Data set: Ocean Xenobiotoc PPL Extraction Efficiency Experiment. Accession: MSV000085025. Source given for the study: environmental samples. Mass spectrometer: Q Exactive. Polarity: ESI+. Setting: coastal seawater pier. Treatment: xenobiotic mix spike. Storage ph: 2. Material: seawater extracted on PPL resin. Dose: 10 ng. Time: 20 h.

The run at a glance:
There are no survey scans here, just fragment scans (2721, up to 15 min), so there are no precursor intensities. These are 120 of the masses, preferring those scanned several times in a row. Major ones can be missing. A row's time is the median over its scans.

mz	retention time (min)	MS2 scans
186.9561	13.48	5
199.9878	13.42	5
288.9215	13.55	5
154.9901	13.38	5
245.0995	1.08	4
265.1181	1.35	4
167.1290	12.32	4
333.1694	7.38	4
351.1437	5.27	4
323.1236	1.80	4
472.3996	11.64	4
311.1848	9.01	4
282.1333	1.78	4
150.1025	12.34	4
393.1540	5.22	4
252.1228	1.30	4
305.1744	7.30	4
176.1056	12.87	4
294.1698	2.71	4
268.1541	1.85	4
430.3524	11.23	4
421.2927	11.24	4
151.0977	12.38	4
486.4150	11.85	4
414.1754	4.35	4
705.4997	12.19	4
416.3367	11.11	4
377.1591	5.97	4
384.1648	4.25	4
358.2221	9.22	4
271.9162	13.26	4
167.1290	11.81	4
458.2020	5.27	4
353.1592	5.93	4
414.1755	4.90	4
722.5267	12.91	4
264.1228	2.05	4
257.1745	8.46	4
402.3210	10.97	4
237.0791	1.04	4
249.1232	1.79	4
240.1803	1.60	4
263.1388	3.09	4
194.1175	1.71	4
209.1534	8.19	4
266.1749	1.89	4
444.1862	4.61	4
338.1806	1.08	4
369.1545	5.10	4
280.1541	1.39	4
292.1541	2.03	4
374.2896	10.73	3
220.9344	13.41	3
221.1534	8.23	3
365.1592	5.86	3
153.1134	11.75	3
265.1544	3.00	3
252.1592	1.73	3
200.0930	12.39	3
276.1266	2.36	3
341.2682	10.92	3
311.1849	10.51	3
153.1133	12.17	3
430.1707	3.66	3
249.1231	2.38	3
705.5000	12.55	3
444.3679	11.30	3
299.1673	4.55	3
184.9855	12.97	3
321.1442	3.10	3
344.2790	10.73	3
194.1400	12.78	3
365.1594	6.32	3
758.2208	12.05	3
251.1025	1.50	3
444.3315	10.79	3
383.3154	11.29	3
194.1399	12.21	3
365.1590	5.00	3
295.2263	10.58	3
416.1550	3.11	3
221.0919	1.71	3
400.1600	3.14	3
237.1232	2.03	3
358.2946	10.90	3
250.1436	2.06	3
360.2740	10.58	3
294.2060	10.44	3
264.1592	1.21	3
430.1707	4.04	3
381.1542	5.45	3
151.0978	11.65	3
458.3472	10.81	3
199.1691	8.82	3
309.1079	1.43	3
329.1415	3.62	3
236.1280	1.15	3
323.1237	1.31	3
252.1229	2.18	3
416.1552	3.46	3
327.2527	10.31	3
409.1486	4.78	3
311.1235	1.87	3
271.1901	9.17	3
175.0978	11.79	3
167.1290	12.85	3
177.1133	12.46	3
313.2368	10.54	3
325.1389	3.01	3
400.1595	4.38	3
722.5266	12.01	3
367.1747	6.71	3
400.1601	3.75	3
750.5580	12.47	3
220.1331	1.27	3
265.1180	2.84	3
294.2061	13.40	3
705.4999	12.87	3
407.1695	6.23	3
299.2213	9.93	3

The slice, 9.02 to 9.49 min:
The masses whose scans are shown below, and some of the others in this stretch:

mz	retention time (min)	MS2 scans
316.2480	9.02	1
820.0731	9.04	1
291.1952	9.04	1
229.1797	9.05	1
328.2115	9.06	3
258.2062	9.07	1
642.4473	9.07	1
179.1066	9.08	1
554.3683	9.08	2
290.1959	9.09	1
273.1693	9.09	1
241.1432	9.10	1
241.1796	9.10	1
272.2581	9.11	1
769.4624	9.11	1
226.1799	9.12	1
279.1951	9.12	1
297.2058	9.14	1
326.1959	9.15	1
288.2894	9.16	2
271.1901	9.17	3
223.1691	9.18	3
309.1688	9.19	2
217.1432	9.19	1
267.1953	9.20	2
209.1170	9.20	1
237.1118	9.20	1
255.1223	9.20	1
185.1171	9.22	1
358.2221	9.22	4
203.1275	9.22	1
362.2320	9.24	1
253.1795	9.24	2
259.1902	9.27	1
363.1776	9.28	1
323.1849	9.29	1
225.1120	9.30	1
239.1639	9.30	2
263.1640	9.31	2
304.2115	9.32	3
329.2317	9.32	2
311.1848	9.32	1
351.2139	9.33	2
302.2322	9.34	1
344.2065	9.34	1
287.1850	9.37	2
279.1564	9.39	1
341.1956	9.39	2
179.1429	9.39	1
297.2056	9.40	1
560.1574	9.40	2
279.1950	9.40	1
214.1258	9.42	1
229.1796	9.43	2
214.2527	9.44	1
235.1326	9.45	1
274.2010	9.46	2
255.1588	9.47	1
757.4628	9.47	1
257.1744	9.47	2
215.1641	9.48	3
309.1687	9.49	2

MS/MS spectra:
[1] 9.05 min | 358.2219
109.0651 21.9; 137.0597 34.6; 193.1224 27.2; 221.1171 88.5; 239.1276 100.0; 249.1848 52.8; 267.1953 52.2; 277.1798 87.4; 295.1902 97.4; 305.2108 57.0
Likely formula C18H28O6 ([M+NH4]+, ion C18H32NO6+).
Assigned peaks:
295.1902 C17H27O4+
277.1798 C17H25O3+
267.1953 C16H27O3+
249.1848 C16H25O2+
239.1276 C13H19O4+
193.1224 C12H17O2+
137.0597 C8H9O2+
109.0651 C7H9O+

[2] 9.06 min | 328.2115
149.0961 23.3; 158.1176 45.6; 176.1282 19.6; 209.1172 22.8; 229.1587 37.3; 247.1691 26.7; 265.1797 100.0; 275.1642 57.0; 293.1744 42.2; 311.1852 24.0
Composition C17H30NO5+; not identified further.
Assigned peaks:
311.1852 C17H27O5+
293.1744 C17H25O4+
275.1642 C17H23O3+
265.1797 C16H25O3+
247.1691 C16H23O2+
229.1587 C16H21O+
209.1172 C12H17O3+
176.1282 C8H18NO3+
158.1176 C8H16NO2+
149.0961 C10H13O+

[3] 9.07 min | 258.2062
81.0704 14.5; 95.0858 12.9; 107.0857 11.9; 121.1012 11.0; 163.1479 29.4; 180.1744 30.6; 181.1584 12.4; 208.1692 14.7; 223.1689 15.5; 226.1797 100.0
Likely formula C14H27NO3 ([M+H]+, ion C14H28NO3+). Class: Fatty Acyls.
Assigned peaks:
226.1797 C13H24NO2+
223.1689 C14H23O2+
208.1692 C13H22NO+
181.1584 C12H21O+
180.1744 C12H22N+
163.1479 C12H19+
107.0857 C8H11+
95.0858 C7H11+
81.0704 C6H9+
Chance of each structure for C14H27NO3 [M+H]+:
0.09 COC(=O)CCCCCCCCCCCC(N)=O (in silico)
0.03 14-amino-14-oxotetradecanoic acid, NC(=O)CCCCCCCCCCCCC(=O)O (in silico)
0.88 other

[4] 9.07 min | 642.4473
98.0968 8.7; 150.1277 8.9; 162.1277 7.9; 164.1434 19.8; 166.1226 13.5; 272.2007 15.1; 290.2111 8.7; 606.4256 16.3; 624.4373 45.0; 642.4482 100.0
Ion formula probably C37H60N3O6+.
Assigned peaks:
642.4482 precursor
624.4373 C37H58N3O5+
272.2007 C18H26NO+
166.1226 C10H16NO+
164.1434 C11H18N+
162.1277 C11H16N+
150.1277 C10H16N+
98.0968 C6H12N+

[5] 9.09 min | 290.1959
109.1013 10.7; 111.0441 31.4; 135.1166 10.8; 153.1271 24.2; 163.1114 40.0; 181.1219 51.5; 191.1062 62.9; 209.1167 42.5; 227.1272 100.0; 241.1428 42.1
Likely formula C14H24O5 ([M+NH4]+, ion C14H28NO5+).
Assigned peaks:
209.1167 C12H17O3+
191.1062 C12H15O2+
181.1219 C11H17O2+
163.1114 C11H15O+
153.1271 C10H17O+
135.1166 C10H15+
111.0441 C6H7O2+
109.1013 C8H13+

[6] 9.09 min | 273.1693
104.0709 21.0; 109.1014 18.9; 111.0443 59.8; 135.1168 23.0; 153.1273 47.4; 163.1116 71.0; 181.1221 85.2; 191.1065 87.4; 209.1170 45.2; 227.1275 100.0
Comes out with scan 5, and together they fit one molecule, C14H24O5, as [M+NH4]+ there and [M+H]+ here. That would make the ion C14H25O5+.
Assigned peaks:
227.1275 C12H19O4+
209.1170 C12H17O3+
191.1065 C12H15O2+
181.1221 C11H17O2+
163.1116 C11H15O+
153.1273 C10H17O+
135.1168 C10H15+
111.0443 C6H7O2+
109.1014 C8H13+

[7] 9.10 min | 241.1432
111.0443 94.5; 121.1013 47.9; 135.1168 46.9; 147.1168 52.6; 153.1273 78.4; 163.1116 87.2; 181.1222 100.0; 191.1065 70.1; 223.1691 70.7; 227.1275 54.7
Likely formula C13H20O4 ([M+H]+, ion C13H21O4+).
Assigned peaks:
227.1275 C12H19O4+
191.1065 C12H15O2+
181.1222 C11H17O2+
163.1116 C11H15O+
153.1273 C10H17O+
147.1168 C11H15+
135.1168 C10H15+
111.0443 C6H7O2+
Chance of each structure for C13H20O4 [M+H]+:
0.09 methyl 7-(3-hydroxy-5-oxocyclopenten-1-yl)heptanoate, COC(=O)CCCCCCC1=CC(O)CC1=O
0.09 methyl 7-(2,5-dioxocyclopentyl)heptanoate, COC(=O)CCCCCCC1C(=O)CCC1=O
0.04 methyl 7-(2-methyl-5-oxo-2H-furan-4-yl)heptanoate, COC(=O)CCCCCCC1=CC(C)OC1=O
0.04 methyl 7-(4-hydroxy-5-oxocyclopenten-1-yl)heptanoate, COC(=O)CCCCCCC1=CCC(O)C1=O
0.74 other

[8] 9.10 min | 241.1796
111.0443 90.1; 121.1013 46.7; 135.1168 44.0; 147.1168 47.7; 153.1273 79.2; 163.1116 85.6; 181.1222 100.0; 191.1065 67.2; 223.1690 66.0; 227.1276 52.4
Comes out with scan 3, and the two masses fit one molecule, C14H27NO3, as [M+H]+ there and [M+H-NH3]+ here. That would make the ion C14H25O3+.
Assigned peaks:
223.1690 C14H23O2+
181.1222 C11H17O2+
163.1116 C11H15O+
153.1273 C10H17O+
147.1168 C11H15+
135.1168 C10H15+
111.0443 C6H7O2+

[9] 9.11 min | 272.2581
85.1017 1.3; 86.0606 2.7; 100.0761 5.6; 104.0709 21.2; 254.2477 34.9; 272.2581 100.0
Likely formula C16H33NO2 ([M+H]+, ion C16H34NO2+).
Assigned peaks:
272.2581 precursor
254.2477 C16H32NO+
104.0709 C4H10NO2+
100.0761 C5H10NO+
86.0606 C4H8NO+
Chance of each structure for C16H33NO2 [M+H]+:
0.45 2-(Dodecyldimethylammonio)acetate, CCCCCCCCCCCC[N+](C)(C)CC(=O)[O-]
0.06 4-dodecyl-4-oxidomorpholin-4-ium, CCCCCCCCCCCC[N+]1([O-])CCOCC1
0.49 other

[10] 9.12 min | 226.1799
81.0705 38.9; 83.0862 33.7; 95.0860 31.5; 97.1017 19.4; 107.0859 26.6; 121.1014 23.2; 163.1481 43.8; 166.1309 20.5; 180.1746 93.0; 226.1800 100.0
Level 3: related to the [M+H-H2O]+ ion of Brassylic acid, O=C(O)CCCCCCCCCCCC(=O)O, with +HN -O (-0.9840 Da). Ion formula C13H24NO2+. The formula is firmer than the structure.
Assigned peaks:
226.1800 precursor
180.1746 C12H22N+
163.1481 C12H19+
107.0859 C8H11+
97.1017 C7H13+
95.0860 C7H11+
83.0862 C6H11+
81.0705 C6H9+

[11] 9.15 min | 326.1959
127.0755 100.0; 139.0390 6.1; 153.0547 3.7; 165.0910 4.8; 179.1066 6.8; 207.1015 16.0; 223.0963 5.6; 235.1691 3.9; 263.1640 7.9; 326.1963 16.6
Likely formula C17H24O5 ([M+NH4]+, ion C17H28NO5+).
Assigned peaks:
326.1963 precursor
263.1640 C16H23O3+
223.0963 C12H15O4+
207.1015 C12H15O3+
179.1066 C11H15O2+
165.0910 C10H13O2+
139.0390 C7H7O3+
127.0755 C7H11O2+

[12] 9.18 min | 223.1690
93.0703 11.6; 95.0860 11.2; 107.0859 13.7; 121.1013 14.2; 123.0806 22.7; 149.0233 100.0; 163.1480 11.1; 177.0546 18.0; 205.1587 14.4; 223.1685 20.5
Composition C14H23O2+; not identified further.

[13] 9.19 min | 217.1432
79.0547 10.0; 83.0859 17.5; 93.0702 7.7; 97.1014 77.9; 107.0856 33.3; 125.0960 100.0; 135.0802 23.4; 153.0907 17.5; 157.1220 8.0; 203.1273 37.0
Likely Dimethyl azelate, COC(=O)CCCCCCCC(=O)OC (C11H20O4, [M+H]+). Class: Fatty Acyls.
Assigned peaks:
203.1273 C10H19O4+
157.1220 C9H17O2+ (piece *CCCCCCCC(=O)OC)
153.0907 C9H13O2+
135.0802 C9H11O+
125.0960 C8H13O+
107.0856 C8H11+
97.1014 C7H13+
93.0702 C7H9+
83.0859 C6H11+
79.0547 C6H7+
Chance of each structure for C11H20O4 [M+H]+:
0.71 Dimethyl azelate, COC(=O)CCCCCCCC(=O)OC
0.04 10-Methoxy-10-oxodecanoic acid, COC(=O)CCCCCCCCC(=O)O
0.25 other

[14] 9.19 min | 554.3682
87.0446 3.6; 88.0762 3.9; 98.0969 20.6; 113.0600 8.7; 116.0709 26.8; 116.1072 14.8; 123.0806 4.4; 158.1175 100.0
Composition C30H52NO8+; not identified further. Class: Organooxygen compounds.
Assigned peaks:
158.1175 C8H16NO2+
123.0806 C8H11O+
116.1072 C6H14NO+
116.0709 C5H10NO2+
113.0600 C6H9O2+
98.0969 C6H12N+

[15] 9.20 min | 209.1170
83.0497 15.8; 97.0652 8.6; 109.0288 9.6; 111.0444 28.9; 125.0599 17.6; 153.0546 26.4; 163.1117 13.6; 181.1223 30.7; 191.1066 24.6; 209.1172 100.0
Composition C12H17O3+; not identified further.
Assigned peaks:
209.1172 precursor
191.1066 C12H15O2+
181.1223 C11H17O2+
163.1117 C11H15O+
153.0546 C8H9O3+
125.0599 C7H9O2+
111.0444 C6H7O2+
109.0288 C6H5O2+
97.0652 C6H9O+
83.0497 C5H7O+

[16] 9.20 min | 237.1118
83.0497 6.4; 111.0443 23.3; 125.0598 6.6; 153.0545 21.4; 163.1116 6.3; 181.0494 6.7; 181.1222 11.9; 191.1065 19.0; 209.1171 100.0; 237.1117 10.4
Composition C13H17O4+; not identified further.
Assigned peaks:
237.1117 precursor
209.1171 C12H17O3+
191.1065 C12H15O2+
181.1222 C11H17O2+
181.0494 C9H9O4+
163.1116 C11H15O+
153.0545 C8H9O3+
125.0598 C7H9O2+
111.0443 C6H7O2+
83.0497 C5H7O+

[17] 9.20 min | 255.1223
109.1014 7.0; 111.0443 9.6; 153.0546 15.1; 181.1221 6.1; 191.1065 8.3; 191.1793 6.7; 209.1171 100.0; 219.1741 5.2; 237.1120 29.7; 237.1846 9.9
Likely formula C13H18O5 ([M+H]+, ion C13H19O5+).
Assigned peaks:
237.1120 C13H17O4+
209.1171 C12H17O3+
191.1065 C12H15O2+
181.1221 C11H17O2+
153.0546 C8H9O3+
111.0443 C6H7O2+
109.1014 C8H13+

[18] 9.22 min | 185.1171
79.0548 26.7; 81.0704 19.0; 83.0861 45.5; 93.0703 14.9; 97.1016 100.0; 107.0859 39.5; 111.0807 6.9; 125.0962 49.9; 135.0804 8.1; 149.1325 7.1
Composition C10H17O3+; not identified further.
Assigned peaks:
135.0804 C9H11O+
125.0962 C8H13O+
111.0807 C7H11O+
107.0859 C8H11+
97.1016 C7H13+
93.0703 C7H9+
83.0861 C6H11+
81.0704 C6H9+
79.0548 C6H7+

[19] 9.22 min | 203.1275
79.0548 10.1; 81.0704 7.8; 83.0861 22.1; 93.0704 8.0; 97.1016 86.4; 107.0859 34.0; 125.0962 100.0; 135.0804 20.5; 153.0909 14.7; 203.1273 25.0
Composition C10H19O4+; not identified further. Possibly formed in the source.
Assigned peaks:
203.1273 precursor
153.0909 C9H13O2+
135.0804 C9H11O+
125.0962 C8H13O+
107.0859 C8H11+
97.1016 C7H13+
93.0704 C7H9+
83.0861 C6H11+
81.0704 C6H9+
79.0548 C6H7+

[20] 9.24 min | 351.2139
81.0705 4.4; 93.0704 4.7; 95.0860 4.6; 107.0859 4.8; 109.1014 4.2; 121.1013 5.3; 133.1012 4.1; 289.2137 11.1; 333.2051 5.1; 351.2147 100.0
Composition C18H32NaO5+; not identified further. Another ion of the same compound would help confirm this.
Assigned peaks:
351.2147 precursor
333.2051 C18H30NaO4+
289.2137 C17H30NaO2+
109.1014 C8H13+
107.0859 C8H11+
95.0860 C7H11+
93.0704 C7H9+
81.0705 C6H9+

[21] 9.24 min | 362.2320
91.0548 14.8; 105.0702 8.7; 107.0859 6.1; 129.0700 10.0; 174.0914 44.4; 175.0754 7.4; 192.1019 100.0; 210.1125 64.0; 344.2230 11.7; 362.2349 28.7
Composition C21H32NO4+; not identified further.
Assigned peaks:
362.2349 precursor
344.2230 C21H30NO3+
210.1125 C11H16NO3+
192.1019 C11H14NO2+
175.0754 C11H11O2+
174.0914 C11H12NO+
129.0700 C10H9+
107.0859 C8H11+
105.0702 C8H9+
91.0548 C7H7+

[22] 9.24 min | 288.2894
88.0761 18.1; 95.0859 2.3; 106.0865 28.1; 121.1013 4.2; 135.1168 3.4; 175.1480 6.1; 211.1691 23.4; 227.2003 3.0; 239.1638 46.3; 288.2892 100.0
Composition C17H38NO2+; not identified further.

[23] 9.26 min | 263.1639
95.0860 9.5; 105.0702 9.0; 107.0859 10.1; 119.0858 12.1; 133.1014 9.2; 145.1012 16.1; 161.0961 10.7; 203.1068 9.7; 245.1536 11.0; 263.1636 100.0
Composition C16H23O3+; not identified further.
Assigned peaks:
263.1636 precursor
245.1536 C16H21O2+
203.1068 C13H15O2+
161.0961 C11H13O+
145.1012 C11H13+
119.0858 C9H11+
107.0859 C8H11+
105.0702 C8H9+
95.0860 C7H11+

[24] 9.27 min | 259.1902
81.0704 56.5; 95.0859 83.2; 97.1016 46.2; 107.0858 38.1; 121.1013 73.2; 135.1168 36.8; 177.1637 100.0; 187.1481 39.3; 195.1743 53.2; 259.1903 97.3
[M+H]+ of C14H26O4; probably Tetradecanedioic acid, O=C(O)CCCCCCCCCCCCC(=O)O or a near isomer. Class: Fatty Acyls.
Assigned peaks:
259.1903 precursor
195.1743 C13H23O+
187.1481 C14H19+
177.1637 C13H21+
135.1168 C10H15+
107.0858 C8H11+
97.1016 C7H13+
95.0859 C7H11+
81.0704 C6H9+

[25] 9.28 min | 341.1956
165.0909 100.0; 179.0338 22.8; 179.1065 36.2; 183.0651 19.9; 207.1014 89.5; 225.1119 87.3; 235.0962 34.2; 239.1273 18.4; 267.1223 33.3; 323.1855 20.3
Likely formula C18H28O6 ([M+H]+, ion C18H29O6+).
Assigned peaks:
323.1855 C18H27O5+
267.1223 C14H19O5+
225.1119 C12H17O4+
207.1014 C12H15O3+
183.0651 C9H11O4+
179.1065 C11H15O2+
179.0338 C9H7O4+
165.0909 C10H13O2+

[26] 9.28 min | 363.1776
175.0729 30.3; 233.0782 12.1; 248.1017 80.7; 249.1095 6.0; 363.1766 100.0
Likely formula C18H28O6 ([M+Na]+, ion C18H28NaO6+).
Assigned peaks:
363.1766 precursor
249.1095 C12H18NaO4+
248.1017 C12H17NaO4+•
233.0782 C11H14NaO4+
175.0729 C9H12NaO2+

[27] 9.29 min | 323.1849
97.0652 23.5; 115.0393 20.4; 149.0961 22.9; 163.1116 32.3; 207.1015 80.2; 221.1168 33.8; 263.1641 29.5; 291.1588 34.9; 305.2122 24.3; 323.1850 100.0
This mass peaks at the same time as that of scan 1, and the two masses fit one molecule, C18H28O6, as [M+NH4]+ there and [M+H-H2O]+ here. So this ion is probably C18H27O5+.
Assigned peaks:
323.1850 precursor
291.1588 C17H23O4+
263.1641 C16H23O3+
221.1168 C13H17O3+
207.1015 C12H15O3+
163.1116 C11H15O+
149.0961 C10H13O+
115.0393 C5H7O3+
97.0652 C6H9O+

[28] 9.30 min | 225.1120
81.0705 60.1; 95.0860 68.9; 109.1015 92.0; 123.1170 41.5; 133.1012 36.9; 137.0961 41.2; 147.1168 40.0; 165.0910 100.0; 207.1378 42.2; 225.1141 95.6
Composition C12H17O4+; not identified further.
Assigned peaks:
225.1141 precursor
165.0910 C10H13O2+
147.1168 C11H15+
137.0961 C9H13O+
123.1170 C9H15+
109.1015 C8H13+
95.0860 C7H11+
81.0705 C6H9+

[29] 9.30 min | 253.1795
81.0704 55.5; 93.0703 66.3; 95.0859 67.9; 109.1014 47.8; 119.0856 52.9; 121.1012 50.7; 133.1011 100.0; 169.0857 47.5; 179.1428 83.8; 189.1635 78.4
Composition C15H25O3+; not identified further.
Assigned peaks:
189.1635 C14H21+
179.1428 C12H19O+
169.0857 C9H13O3+
119.0856 C9H11+
109.1014 C8H13+
95.0859 C7H11+
93.0703 C7H9+
81.0704 C6H9+

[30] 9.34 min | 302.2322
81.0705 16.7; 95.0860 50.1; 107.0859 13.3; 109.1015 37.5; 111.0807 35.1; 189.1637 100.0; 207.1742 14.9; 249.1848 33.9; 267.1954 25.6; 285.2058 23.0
Composition C16H32NO4+; not identified further.
Assigned peaks:
285.2058 C16H29O4+
267.1954 C16H27O3+
249.1848 C16H25O2+
207.1742 C14H23O+
189.1637 C14H21+
111.0807 C7H11O+
109.1015 C8H13+
107.0859 C8H11+
95.0860 C7H11+
81.0705 C6H9+

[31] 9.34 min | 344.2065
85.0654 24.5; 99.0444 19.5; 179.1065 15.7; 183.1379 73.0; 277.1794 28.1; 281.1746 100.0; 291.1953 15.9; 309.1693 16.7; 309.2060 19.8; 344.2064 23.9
Ion formula probably C17H30NO6+.
Assigned peaks:
344.2064 precursor
281.1746 C16H25O4+
183.1379 C11H19O2+
179.1065 C11H15O2+
99.0444 C5H7O2+
85.0654 C5H9O+

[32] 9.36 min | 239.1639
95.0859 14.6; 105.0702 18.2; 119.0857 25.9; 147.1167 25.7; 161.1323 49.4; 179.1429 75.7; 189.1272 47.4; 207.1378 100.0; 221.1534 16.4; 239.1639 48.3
Composition C14H23O3+; not identified further.
Assigned peaks:
239.1639 precursor
221.1534 C14H21O2+
207.1378 C13H19O2+
189.1272 C13H17O+
179.1429 C12H19O+
161.1323 C12H17+
147.1167 C11H15+
119.0857 C9H11+
105.0702 C8H9+
95.0859 C7H11+

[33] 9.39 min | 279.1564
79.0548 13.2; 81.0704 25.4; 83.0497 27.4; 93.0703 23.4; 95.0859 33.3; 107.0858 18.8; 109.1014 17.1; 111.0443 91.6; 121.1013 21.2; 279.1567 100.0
Composition C14H24NaO4+; not identified further. Another ion of the same compound would help confirm this.
Assigned peaks:
279.1567 precursor
111.0443 C6H7O2+
109.1014 C8H13+
107.0858 C8H11+
95.0859 C7H11+
93.0703 C7H9+
83.0497 C5H7O+
81.0704 C6H9+
79.0548 C6H7+

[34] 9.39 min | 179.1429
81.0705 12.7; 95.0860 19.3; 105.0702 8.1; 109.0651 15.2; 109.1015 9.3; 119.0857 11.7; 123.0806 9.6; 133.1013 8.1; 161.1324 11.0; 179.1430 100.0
Composition C12H19O+; not identified further.
Assigned peaks:
179.1430 precursor
161.1324 C12H17+
123.0806 C8H11O+
119.0857 C9H11+
109.1015 C8H13+
109.0651 C7H9O+
105.0702 C8H9+
95.0860 C7H11+
81.0705 C6H9+

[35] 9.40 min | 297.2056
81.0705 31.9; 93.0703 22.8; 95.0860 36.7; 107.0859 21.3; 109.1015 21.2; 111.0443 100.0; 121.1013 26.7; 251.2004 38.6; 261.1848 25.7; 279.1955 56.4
Composition C17H29O4+; not identified further.
Assigned peaks:
279.1955 C17H27O3+
261.1848 C17H25O2+
251.2004 C16H27O2+
111.0443 C6H7O2+
109.1015 C8H13+
107.0859 C8H11+
95.0860 C7H11+
93.0703 C7H9+
81.0705 C6H9+

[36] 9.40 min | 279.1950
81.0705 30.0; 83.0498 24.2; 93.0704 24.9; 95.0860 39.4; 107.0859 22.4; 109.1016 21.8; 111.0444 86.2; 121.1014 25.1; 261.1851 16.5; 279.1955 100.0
Composition C17H27O3+; not identified further.
Assigned peaks:
279.1955 precursor
261.1851 C17H25O2+
111.0444 C6H7O2+
109.1016 C8H13+
107.0859 C8H11+
95.0860 C7H11+
93.0704 C7H9+
83.0498 C5H7O+
81.0705 C6H9+

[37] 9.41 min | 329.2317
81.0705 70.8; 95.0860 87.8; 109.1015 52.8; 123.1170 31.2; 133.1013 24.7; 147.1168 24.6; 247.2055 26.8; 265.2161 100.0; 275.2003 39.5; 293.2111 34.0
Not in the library, but it fragments like a known compound (O=C(O)CCCCCCCCCCC(=O)CCCCC(=O)O) offset by +14.0157 = +CH2. Ion C18H33O5+, neutral C18H32O5. Suggests one more CH2 (methylated form or homolog). The scaffold is a hypothesis.
Assigned peaks:
293.2111 C18H29O3+
275.2003 C18H27O2+
265.2161 C17H29O2+
247.2055 C17H27O+
147.1168 C11H15+
123.1170 C9H15+
109.1015 C8H13+
95.0860 C7H11+
81.0705 C6H9+

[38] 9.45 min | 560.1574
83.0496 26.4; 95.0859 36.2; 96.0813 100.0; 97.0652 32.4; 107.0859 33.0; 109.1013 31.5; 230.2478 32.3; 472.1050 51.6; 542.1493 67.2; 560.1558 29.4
Neutral losses: H2O to 542.1493. Small ions: 109.1013 C8H13+, 107.0859 C8H11+, 97.0652 C6H9O+, 96.0813 C6H10N+, 95.0859 C7H11+, 83.0496 C5H7O+.

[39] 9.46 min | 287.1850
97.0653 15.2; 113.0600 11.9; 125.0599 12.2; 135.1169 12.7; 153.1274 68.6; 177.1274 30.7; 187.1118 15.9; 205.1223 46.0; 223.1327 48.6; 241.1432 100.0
Likely formula C15H26O5 ([M+H]+, ion C15H27O5+).
Assigned peaks:
241.1432 C13H21O4+
223.1327 C13H19O3+
205.1223 C13H17O2+
187.1118 C13H15O+
177.1274 C12H17O+
153.1274 C10H17O+
135.1169 C10H15+
125.0599 C7H9O2+
113.0600 C6H9O2+
97.0653 C6H9O+

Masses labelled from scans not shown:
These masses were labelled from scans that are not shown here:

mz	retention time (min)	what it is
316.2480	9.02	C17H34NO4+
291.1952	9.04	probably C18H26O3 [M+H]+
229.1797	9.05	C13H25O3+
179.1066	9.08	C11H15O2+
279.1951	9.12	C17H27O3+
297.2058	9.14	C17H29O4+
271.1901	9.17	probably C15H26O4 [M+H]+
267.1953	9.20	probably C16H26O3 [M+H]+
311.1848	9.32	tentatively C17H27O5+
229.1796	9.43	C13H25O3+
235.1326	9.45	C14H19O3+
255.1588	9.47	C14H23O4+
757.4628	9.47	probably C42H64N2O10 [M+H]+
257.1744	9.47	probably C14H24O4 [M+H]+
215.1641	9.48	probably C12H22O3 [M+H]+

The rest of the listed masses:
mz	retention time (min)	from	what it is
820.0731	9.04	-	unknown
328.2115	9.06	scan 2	C17H30NO5+
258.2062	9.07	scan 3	probably C14H27NO3 [M+H]+
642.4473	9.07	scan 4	tentatively C37H60N3O6+
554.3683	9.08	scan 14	C30H52NO8+
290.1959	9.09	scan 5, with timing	probably [M+NH4]+ of the molecule that gives 273.1693 (C14H24O5)
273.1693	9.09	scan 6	probably C14H24O5 [M+H]+
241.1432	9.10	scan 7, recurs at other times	probably C13H20O4 [M+H]+ (perhaps background, or a peak's tail)
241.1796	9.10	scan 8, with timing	probably [M+H-NH3]+ of the molecule that gives 258.2062 (C14H27NO3)
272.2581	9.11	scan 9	probably C16H33NO2 [M+H]+
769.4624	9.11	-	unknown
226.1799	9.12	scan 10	C13H24NO2+
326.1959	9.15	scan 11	probably C17H24O5 [M+NH4]+
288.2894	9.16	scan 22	probably C17H38NO2+
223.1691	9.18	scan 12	probably C14H23O2+
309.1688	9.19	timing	probably [M+H]+ of the molecule that gives 326.1959 (C17H24O5)
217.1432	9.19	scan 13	likely Dimethyl azelate, C11H20O4 [M+H]+
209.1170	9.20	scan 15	C12H17O3+
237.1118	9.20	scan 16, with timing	probably [M+H-H2O]+ of the molecule that gives 255.1223 (C13H18O5)
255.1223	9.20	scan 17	probably C13H18O5 [M+H]+
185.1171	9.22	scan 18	C10H17O3+
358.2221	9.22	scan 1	probably C18H28O6 [M+NH4]+
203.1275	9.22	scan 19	C10H19O4+
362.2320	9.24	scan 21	C21H32NO4+
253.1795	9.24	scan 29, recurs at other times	C15H25O3+ (perhaps background, or a peak's tail)
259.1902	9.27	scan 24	likely Tetradecanedioic acid or an isomer, C14H26O4 [M+H]+
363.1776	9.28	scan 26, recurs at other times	probably C18H28O6 [M+Na]+ (perhaps background, or a peak's tail)
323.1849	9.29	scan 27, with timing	probably [M+H-H2O]+ of the molecule that gives 358.2221 (C18H28O6)
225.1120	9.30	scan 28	C12H17O4+
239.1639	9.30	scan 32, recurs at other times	C14H23O3+ (perhaps background, or a peak's tail)
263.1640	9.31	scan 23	C16H23O3+
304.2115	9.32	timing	probably [M+NH4]+ of the molecule that gives 287.1850 (C15H26O5)
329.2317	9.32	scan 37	C18H33O5+
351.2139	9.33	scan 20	probably C18H32NaO5+
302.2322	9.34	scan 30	C16H32NO4+
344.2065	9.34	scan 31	tentatively C17H30NO6+
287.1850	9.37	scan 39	probably C15H26O5 [M+H]+
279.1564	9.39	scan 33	probably C14H24NaO4+
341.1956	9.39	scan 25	probably C18H28O6 [M+H]+
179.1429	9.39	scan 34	C12H19O+
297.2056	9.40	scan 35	C17H29O4+
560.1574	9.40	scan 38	unknown
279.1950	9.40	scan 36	C17H27O3+
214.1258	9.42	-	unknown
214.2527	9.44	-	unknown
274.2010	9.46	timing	probably [M+NH4]+ of the molecule that gives 257.1744 (C14H24O4)
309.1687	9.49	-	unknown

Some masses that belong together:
- At 9.07 min, 2 masses probably come from one molecule, C14H27NO3: 258.2062 [M+H]+ and 241.1796 [M+H-NH3]+.
- At 9.09 min, 2 masses probably come from one molecule, C14H24O5: 273.1693 [M+H]+ and 290.1959 [M+NH4]+.
- At 9.15 min, 2 masses probably come from one molecule, C17H24O5: 326.1959 [M+NH4]+ and 309.1688 [M+H]+.
- At 9.20 min, 2 masses probably come from one molecule, C13H18O5: 255.1223 [M+H]+ and 237.1118 [M+H-H2O]+.
- At 9.22 min, 2 masses probably come from one molecule, C18H28O6: 358.2221 [M+NH4]+ and 323.1849 [M+H-H2O]+.
- At 9.37 min, 2 masses probably come from one molecule, C15H26O5: 287.1850 [M+H]+ and 304.2115 [M+NH4]+.
- At 9.47 min, 2 masses probably come from one molecule, C14H24O4: 257.1744 [M+H]+ and 274.2010 [M+NH4]+.